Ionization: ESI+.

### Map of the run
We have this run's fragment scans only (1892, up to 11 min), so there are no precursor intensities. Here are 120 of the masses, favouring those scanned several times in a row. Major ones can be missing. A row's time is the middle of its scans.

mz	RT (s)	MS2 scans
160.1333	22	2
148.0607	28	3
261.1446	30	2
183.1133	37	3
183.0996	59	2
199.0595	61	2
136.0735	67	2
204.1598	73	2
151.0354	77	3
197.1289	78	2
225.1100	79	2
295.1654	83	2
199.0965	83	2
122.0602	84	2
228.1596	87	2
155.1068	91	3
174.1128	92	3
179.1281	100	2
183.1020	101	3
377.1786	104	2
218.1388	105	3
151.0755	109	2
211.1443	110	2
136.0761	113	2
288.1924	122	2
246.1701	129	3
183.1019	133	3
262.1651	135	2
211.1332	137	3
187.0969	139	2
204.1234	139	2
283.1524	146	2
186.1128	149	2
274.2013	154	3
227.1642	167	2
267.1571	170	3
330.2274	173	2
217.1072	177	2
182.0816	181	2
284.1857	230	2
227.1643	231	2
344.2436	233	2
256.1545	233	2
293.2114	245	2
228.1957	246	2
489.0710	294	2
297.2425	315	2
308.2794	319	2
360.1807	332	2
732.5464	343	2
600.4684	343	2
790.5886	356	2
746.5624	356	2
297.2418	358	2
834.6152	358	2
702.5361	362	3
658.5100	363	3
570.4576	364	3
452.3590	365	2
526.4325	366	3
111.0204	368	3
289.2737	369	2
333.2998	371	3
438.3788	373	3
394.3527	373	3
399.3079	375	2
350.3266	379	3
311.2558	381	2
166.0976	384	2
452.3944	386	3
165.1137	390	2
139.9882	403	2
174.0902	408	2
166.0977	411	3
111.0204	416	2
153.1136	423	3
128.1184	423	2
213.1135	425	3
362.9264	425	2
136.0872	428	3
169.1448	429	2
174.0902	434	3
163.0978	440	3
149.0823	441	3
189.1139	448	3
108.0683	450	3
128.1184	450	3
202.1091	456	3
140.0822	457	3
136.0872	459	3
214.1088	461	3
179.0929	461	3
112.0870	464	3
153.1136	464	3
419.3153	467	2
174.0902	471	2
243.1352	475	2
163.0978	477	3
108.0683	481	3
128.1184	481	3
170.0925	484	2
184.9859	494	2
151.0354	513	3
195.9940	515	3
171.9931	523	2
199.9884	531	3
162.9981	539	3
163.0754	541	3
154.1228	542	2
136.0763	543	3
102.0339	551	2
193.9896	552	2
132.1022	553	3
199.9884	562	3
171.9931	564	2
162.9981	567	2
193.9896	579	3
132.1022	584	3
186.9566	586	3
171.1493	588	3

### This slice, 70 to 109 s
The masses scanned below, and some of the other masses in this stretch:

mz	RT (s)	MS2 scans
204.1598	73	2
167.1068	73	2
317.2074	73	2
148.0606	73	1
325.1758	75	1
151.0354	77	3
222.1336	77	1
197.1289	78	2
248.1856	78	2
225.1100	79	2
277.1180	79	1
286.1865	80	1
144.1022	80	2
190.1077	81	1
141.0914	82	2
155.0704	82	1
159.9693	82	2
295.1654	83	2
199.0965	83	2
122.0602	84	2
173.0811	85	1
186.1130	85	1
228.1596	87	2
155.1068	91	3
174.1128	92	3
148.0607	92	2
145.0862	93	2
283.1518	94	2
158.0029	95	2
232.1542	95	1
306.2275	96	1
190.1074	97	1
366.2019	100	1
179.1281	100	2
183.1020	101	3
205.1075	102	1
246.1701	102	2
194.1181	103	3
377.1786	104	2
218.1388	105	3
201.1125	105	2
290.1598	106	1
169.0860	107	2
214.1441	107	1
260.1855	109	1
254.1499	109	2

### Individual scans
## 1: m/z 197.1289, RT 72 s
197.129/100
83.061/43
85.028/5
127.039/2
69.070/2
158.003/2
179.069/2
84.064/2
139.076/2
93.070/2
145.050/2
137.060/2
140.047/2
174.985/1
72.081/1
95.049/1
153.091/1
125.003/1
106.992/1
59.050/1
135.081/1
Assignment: Ion formula probably C10H17N2O2+. A better scan would help confirm this.
Assigned peaks:
- 69.070: C5H9+
- 83.061: C4H7N2+
- 85.028: C4H5O2+
- 197.129: C10H17N2O2+ (precursor)

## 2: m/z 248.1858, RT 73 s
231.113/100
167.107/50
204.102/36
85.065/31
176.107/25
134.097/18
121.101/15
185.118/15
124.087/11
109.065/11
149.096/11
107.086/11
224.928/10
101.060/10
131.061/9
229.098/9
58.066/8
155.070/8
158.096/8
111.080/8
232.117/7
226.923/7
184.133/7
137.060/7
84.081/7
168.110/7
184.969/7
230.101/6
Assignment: Ion formula C12H26NO4+; adduct and structure open. A better scan would help confirm this.

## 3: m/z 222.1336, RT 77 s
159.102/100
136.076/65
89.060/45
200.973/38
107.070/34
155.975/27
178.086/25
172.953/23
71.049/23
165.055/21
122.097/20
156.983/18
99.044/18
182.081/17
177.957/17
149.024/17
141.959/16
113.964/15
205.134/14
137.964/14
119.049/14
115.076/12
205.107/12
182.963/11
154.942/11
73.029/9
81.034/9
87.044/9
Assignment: Ion formula probably C9H20NO5+.
Assigned peaks:
- 71.049: C4H7O+
- 73.029: C3H5O2+
- 81.034: C5H5O+
- 87.044: C4H7O2+
- 89.060: C4H9O2+
- 99.044: C5H7O2+
- 107.070: C4H11O3+
- 115.076: C6H11O2+
- 119.049: C8H7O+
- 122.097: C8H12N+
- 136.076: C8H10NO+
- 159.102: C8H15O3+
- 205.107: C9H17O5+

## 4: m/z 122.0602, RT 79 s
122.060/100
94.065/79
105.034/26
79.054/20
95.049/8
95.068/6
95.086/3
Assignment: Ion formula C7H8NO+; adduct and structure open.
Assigned peaks:
- 79.054: C6H7+
- 94.065: C6H8N+
- 95.049: C6H7O+
- 105.034: C7H5O+
- 122.060: C7H8NO+ (precursor)

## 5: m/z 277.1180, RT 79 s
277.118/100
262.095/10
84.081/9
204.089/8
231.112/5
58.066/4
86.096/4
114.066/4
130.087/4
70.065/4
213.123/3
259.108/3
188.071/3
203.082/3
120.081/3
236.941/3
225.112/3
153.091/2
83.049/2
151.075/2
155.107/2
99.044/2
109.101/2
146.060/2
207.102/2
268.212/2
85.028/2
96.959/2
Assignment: Likely formula C14H16N2O4 ([M+H]+, ion C14H17N2O4+).
Assigned peaks:
- 58.066: C3H8N+
- 70.065: C4H8N+
- 83.049: C5H7O+
- 84.081: C5H10N+
- 85.028: C4H5O2+
- 86.096: C5H12N+
- 99.044: C5H7O2+
- 109.101: C8H13+
- 120.081: C8H10N+
- 130.087: C6H12NO2+
- 146.060: C9H8NO+
- 151.075: C9H11O2+
- 153.091: C9H13O2+
- 188.071: C11H10NO2+
- 203.082: C11H11N2O2+
- 204.089: C11H12N2O2+•
- 207.102: C12H15O3+
- 231.112: C13H15N2O2+
- 259.108: C14H15N2O3+
- 262.095: C13H14N2O4+•
- 277.118: C14H17N2O4+ (precursor)

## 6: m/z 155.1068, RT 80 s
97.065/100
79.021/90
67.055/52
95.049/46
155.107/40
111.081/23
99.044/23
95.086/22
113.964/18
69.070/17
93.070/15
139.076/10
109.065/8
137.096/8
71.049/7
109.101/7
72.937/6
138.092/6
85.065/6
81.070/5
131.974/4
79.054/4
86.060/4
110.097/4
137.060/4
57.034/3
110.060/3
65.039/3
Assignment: Likely formula C9H14O2 ([M+H]+, ion C9H15O2+).
Assigned peaks:
- 67.055: C5H7+
- 69.070: C5H9+
- 71.049: C4H7O+
- 79.054: C6H7+
- 81.070: C6H9+
- 85.065: C5H9O+
- 93.070: C7H9+
- 95.049: C6H7O+
- 95.086: C7H11+
- 97.065: C6H9O+
- 99.044: C5H7O2+
- 109.065: C7H9O+
- 109.101: C8H13+
- 111.081: C7H11O+
- 137.096: C9H13O+
- 139.076: C8H11O2+
- 155.107: C9H15O2+ (precursor)

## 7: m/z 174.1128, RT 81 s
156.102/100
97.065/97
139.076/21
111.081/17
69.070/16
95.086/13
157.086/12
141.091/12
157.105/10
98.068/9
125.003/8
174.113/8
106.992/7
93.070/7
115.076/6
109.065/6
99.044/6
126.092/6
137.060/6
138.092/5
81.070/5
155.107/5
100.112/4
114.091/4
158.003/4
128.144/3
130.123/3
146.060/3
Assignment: Ion formula C8H16NO3+; adduct and structure open.
Assigned peaks:
- 69.070: C5H9+
- 81.070: C6H9+
- 93.070: C7H9+
- 95.086: C7H11+
- 97.065: C6H9O+
- 99.044: C5H7O2+
- 109.065: C7H9O+
- 111.081: C7H11O+
- 115.076: C6H11O2+
- 126.092: C7H12NO+
- 138.092: C8H12NO+
- 139.076: C8H11O2+
- 156.102: C8H14NO2+
- 157.086: C8H13O3+
- 174.113: C8H16NO3+ (precursor)

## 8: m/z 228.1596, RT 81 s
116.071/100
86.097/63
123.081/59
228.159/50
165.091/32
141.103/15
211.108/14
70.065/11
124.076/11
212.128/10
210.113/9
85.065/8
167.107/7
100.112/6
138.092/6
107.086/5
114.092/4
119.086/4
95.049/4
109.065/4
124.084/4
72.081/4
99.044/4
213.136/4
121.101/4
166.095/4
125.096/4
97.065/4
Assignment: Ion formula C12H22NO3+; adduct and structure open.
Assigned peaks:
- 85.065: C5H9O+
- 95.049: C6H7O+
- 107.086: C8H11+
- 109.065: C7H9O+
- 119.086: C9H11+
- 123.081: C8H11O+
- 165.091: C10H13O2+
- 167.107: C10H15O2+
- 212.128: C11H18NO3+
- 228.159: C12H22NO3+ (precursor)

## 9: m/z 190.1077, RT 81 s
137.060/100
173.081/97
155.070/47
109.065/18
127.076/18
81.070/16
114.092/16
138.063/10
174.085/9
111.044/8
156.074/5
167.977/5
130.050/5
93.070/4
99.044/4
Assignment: Ion formula C8H16NO4+; adduct and structure open.
Assigned peaks:
- 81.070: C6H9+
- 109.065: C7H9O+
- 111.044: C6H7O2+
- 127.076: C7H11O2+
- 137.060: C8H9O2+
- 155.070: C8H11O3+
- 173.081: C8H13O4+

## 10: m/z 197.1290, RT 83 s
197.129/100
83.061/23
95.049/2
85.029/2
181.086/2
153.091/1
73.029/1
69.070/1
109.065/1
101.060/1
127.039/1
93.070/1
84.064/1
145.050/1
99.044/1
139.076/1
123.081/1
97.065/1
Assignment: Ion formula probably C10H17N2O2+.
Assigned peaks:
- 69.070: C5H9+
- 73.029: C3H5O2+
- 83.061: C4H7N2+
- 85.029: C4H5O2+
- 93.070: C7H9+
- 95.049: C6H7O+
- 101.060: C5H9O2+
- 109.065: C7H9O+
- 153.091: C9H13O2+
- 197.129: C10H17N2O2+ (precursor)

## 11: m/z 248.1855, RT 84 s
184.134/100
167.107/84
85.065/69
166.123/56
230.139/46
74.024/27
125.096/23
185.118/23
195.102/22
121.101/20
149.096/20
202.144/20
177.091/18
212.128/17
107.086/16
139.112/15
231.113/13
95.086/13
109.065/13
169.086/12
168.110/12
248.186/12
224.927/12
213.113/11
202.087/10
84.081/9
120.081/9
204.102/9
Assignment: Ion formula C12H26NO4+; adduct and structure open.
Assigned peaks:
- 74.024: C2H4NO2+
- 84.081: C5H10N+
- 85.065: C5H9O+
- 95.086: C7H11+
- 107.086: C8H11+
- 109.065: C7H9O+
- 120.081: C8H10N+
- 121.101: C9H13+
- 125.096: C8H13O+
- 139.112: C9H15O+
- 149.096: C10H13O+
- 166.123: C10H16NO+
- 167.107: C10H15O2+
- 184.134: C10H18NO2+
- 185.118: C10H17O3+
- 202.144: C10H20NO3+
- 248.186: C12H26NO4+ (precursor)

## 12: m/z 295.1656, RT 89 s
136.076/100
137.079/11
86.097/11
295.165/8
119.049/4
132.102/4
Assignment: [M+H]+ of C15H22N2O4: H-Tyr-Leu-OH, CC(C)CC(NC(=O)C(N)Cc1ccc(O)cc1)C(=O)O, or an isomer much like it. Likely class: Carboxylic acids and derivatives.
Possible structures for C15H22N2O4 [M+H]+ (probability):
- H-Tyr-Leu-OH, CC(C)CC(NC(=O)C(N)Cc1ccc(O)cc1)C(=O)O (34%)
- H-Tyr-Ile-OH, CCC(C)C(NC(=O)C(N)Cc1ccc(O)cc1)C(=O)O (9%)
- none of these (57%)
Assigned peaks:
- 86.097: C5H12N+
- 119.049: C8H7O+
- 136.076: C8H10NO+
- 295.165: C15H23N2O4+ (precursor)

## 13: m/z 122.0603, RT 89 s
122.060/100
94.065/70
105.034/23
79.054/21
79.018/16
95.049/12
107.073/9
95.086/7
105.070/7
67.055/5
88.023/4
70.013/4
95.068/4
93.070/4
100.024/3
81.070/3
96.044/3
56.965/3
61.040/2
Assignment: Ion formula C7H8NO+; adduct and structure open.
Possible structures (probability):
- Benzamide, NC(=O)c1ccccc1 as [M+H]+ (15%)
- Gabaculine, NC1C=CC=C(C(=O)O)C1 as [M+H-H2O]+ (7%)
- NC=C1C=CC=CC1=O as [M+H]+ (3%)
- 6-aminocyclohexa-1,3-diene-1-carboxylic acid, NC1CC=CC=C1C(=O)O as [M+H-H2O]+ (3%)
- none of these (72%)
Assigned peaks:
- 67.055: C5H7+
- 79.018: C5H3O+
- 79.054: C6H7+
- 94.065: C6H8N+
- 95.049: C6H7O+
- 105.034: C7H5O+
- 122.060: C7H8NO+ (precursor)

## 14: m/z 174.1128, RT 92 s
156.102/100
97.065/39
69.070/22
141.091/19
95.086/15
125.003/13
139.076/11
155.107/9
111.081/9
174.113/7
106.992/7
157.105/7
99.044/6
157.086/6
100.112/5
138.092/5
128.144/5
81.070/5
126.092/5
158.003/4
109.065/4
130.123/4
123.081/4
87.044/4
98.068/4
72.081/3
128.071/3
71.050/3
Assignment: Ion formula C8H16NO3+; adduct and structure open.
Assigned peaks:
- 69.070: C5H9+
- 81.070: C6H9+
- 95.086: C7H11+
- 97.065: C6H9O+
- 99.044: C5H7O2+
- 100.112: C6H14N+
- 109.065: C7H9O+
- 111.081: C7H11O+
- 126.092: C7H12NO+
- 130.123: C7H16NO+
- 138.092: C8H12NO+
- 139.076: C8H11O2+
- 156.102: C8H14NO2+
- 157.086: C8H13O3+
- 174.113: C8H16NO3+ (precursor)

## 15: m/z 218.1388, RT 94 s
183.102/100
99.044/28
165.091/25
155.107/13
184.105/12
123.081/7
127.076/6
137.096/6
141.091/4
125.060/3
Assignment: Likely formula C10H16O4 ([M+NH4]+, ion C10H20NO4+).
Possible structures for C10H16O4 [M+NH4]+ (probability):
- 6,9-dioxo-decanoic acid, CC(=O)CCC(=O)CCCCC(=O)O (18%)
- none of these (82%)
Assigned peaks:
- 99.044: C5H7O2+
- 123.081: C8H11O+
- 127.076: C7H11O2+
- 137.096: C9H13O+
- 141.091: C8H13O2+
- 155.107: C9H15O2+
- 165.091: C10H13O2+
- 183.102: C10H15O3+

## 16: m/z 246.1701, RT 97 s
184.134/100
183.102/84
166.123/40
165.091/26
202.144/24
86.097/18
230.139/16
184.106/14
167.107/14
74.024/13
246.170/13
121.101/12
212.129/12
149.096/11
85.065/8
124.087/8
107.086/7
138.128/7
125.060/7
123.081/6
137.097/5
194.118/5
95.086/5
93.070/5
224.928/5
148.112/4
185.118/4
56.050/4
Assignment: Ion formula C12H24NO4+; adduct and structure open.
Assigned peaks:
- 56.050: C3H6N+
- 74.024: C2H4NO2+
- 85.065: C5H9O+
- 86.097: C5H12N+
- 93.070: C7H9+
- 95.086: C7H11+
- 107.086: C8H11+
- 121.101: C9H13+
- 123.081: C8H11O+
- 125.060: C7H9O2+
- 137.097: C9H13O+
- 138.128: C9H16N+
- 148.112: C10H14N+
- 149.096: C10H13O+
- 165.091: C10H13O2+
- 166.123: C10H16NO+
- 167.107: C10H15O2+
- 183.102: C10H15O3+
- 184.134: C10H18NO2+
- 185.118: C10H17O3+
- 194.118: C11H16NO2+
- 202.144: C10H20NO3+
- 212.129: C11H18NO3+
- 230.139: C11H20NO4+
- 246.170: C12H24NO4+ (precursor)

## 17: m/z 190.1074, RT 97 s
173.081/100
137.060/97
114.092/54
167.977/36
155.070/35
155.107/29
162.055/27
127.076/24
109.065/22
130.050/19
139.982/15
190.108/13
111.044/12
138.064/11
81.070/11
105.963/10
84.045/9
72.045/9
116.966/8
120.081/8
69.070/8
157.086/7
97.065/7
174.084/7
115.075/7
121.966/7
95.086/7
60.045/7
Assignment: Ion formula C8H16NO4+; adduct and structure open.
Assigned peaks:
- 69.070: C5H9+
- 81.070: C6H9+
- 95.086: C7H11+
- 97.065: C6H9O+
- 109.065: C7H9O+
- 111.044: C6H7O2+
- 115.075: C6H11O2+
- 127.076: C7H11O2+
- 137.060: C8H9O2+
- 155.070: C8H11O3+
- 173.081: C8H13O4+
- 190.108: C8H16NO4+ (precursor)

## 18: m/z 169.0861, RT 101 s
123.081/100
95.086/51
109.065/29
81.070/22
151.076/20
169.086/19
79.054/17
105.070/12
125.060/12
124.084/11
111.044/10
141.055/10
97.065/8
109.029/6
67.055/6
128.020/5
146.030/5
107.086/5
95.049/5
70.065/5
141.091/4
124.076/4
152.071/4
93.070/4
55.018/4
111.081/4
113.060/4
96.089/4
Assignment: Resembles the [M+H]+ spectrum of Terrein (CCCC1CC(=O)C(=O)C1=O, m/z 155.0703); the precursor differs by +CH2. Likely C9H12O3, observed as [M+H]+. The link is tentative.
Assigned peaks:
- 55.018: C3H3O+
- 67.055: C5H7+
- 79.054: C6H7+
- 81.070: C6H9+
- 93.070: C7H9+
- 95.049: C6H7O+
- 95.086: C7H11+
- 97.065: C6H9O+
- 105.070: C8H9+
- 107.086: C8H11+
- 109.029: C6H5O2+
- 109.065: C7H9O+
- 111.044: C6H7O2+
- 111.081: C7H11O+
- 123.081: C8H11O+
- 125.060: C7H9O2+
- 141.091: C8H13O2+
- 151.076: C9H11O2+
- 169.086: C9H13O3+ (precursor)

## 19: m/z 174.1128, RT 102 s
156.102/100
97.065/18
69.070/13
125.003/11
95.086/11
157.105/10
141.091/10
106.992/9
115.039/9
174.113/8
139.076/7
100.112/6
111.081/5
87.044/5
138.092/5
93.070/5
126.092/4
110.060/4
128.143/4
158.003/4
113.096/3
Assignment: Ion formula C8H16NO3+; adduct and structure open.
Assigned peaks:
- 69.070: C5H9+
- 87.044: C4H7O2+
- 93.070: C7H9+
- 95.086: C7H11+
- 97.065: C6H9O+
- 100.112: C6H14N+
- 110.060: C6H8NO+
- 111.081: C7H11O+
- 115.039: C5H7O3+
- 126.092: C7H12NO+
- 138.092: C8H12NO+
- 139.076: C8H11O2+
- 156.102: C8H14NO2+
- 174.113: C8H16NO3+ (precursor)

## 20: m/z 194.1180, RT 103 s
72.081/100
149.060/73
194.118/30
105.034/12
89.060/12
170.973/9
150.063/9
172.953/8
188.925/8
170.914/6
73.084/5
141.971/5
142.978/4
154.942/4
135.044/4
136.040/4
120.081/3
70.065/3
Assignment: Likely formula C11H15NO2 ([M+H]+, ion C11H16NO2+). Likely class: Benzene and substituted derivatives.
Possible structures for C11H15NO2 [M+H]+ (probability):
- 2-(Dimethylamino)ethyl benzoate, CN(C)CCOC(=O)c1ccccc1 (40%)
- none of these (60%)
Assigned peaks:
- 72.081: C4H10N+
- 105.034: C7H5O+
- 149.060: C9H9O2+
- 194.118: C11H16NO2+ (precursor)

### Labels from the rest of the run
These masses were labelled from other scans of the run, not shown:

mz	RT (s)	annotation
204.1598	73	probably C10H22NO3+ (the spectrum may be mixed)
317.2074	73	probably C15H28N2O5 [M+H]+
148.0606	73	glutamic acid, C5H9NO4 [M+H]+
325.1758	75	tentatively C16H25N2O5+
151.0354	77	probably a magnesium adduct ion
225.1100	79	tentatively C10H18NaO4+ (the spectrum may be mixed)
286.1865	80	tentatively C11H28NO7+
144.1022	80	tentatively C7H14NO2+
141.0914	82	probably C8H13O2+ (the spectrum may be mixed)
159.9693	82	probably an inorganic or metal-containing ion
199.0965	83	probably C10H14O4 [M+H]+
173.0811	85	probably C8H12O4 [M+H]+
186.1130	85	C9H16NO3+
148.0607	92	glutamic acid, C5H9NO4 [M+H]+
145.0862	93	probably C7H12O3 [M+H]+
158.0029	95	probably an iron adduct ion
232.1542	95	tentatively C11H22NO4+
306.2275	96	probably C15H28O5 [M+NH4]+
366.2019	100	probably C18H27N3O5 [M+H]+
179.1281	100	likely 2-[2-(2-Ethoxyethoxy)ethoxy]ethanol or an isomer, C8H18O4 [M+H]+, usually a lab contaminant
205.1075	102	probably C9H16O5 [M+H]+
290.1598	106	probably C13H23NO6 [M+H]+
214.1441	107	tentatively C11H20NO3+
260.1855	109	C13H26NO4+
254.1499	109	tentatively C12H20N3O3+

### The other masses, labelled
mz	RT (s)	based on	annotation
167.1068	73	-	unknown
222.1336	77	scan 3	tentatively C9H20NO5+
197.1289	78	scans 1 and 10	tentatively C10H17N2O2+
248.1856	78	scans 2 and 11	probably C12H26NO4+
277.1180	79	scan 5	probably C14H16N2O4 [M+H]+
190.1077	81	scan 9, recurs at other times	C8H16NO4+ (perhaps background, or a peak's tail)
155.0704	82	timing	probably [M+H-H2O]+ of the molecule that gives 173.0811 (C8H12O4)
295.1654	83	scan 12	H-Tyr-Leu-OH or an isomer, C15H22N2O4 [M+H]+
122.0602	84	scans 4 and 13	C7H8NO+
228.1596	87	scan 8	C12H22NO3+
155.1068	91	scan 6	probably C9H14O2 [M+H]+
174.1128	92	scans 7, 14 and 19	C8H16NO3+
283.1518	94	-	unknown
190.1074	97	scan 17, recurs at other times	C8H16NO4+ (perhaps background, or a peak's tail)
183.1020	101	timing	probably [M+H-H2O]+ of the molecule that gives 218.1388 (C10H16O4)
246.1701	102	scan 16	C12H24NO4+
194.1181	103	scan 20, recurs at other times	probably C11H15NO2 [M+H]+ (perhaps background, or a peak's tail)
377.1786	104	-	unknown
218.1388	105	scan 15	probably C10H16O4 [M+NH4]+
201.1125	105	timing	probably [M+H]+ of the molecule that gives 218.1388 (C10H16O4)
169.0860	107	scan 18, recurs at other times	probably C9H12O3 [M+H]+ (perhaps background, or a peak's tail)

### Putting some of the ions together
- At 85 s, 2 masses probably come from one molecule, C8H12O4: 173.0811 [M+H]+ and 155.0704 [M+H-H2O]+.
- At 105 s, 3 masses probably come from one molecule, C10H16O4: 218.1388 [M+NH4]+, 201.1125 [M+H]+ and 183.1020 [M+H-H2O]+.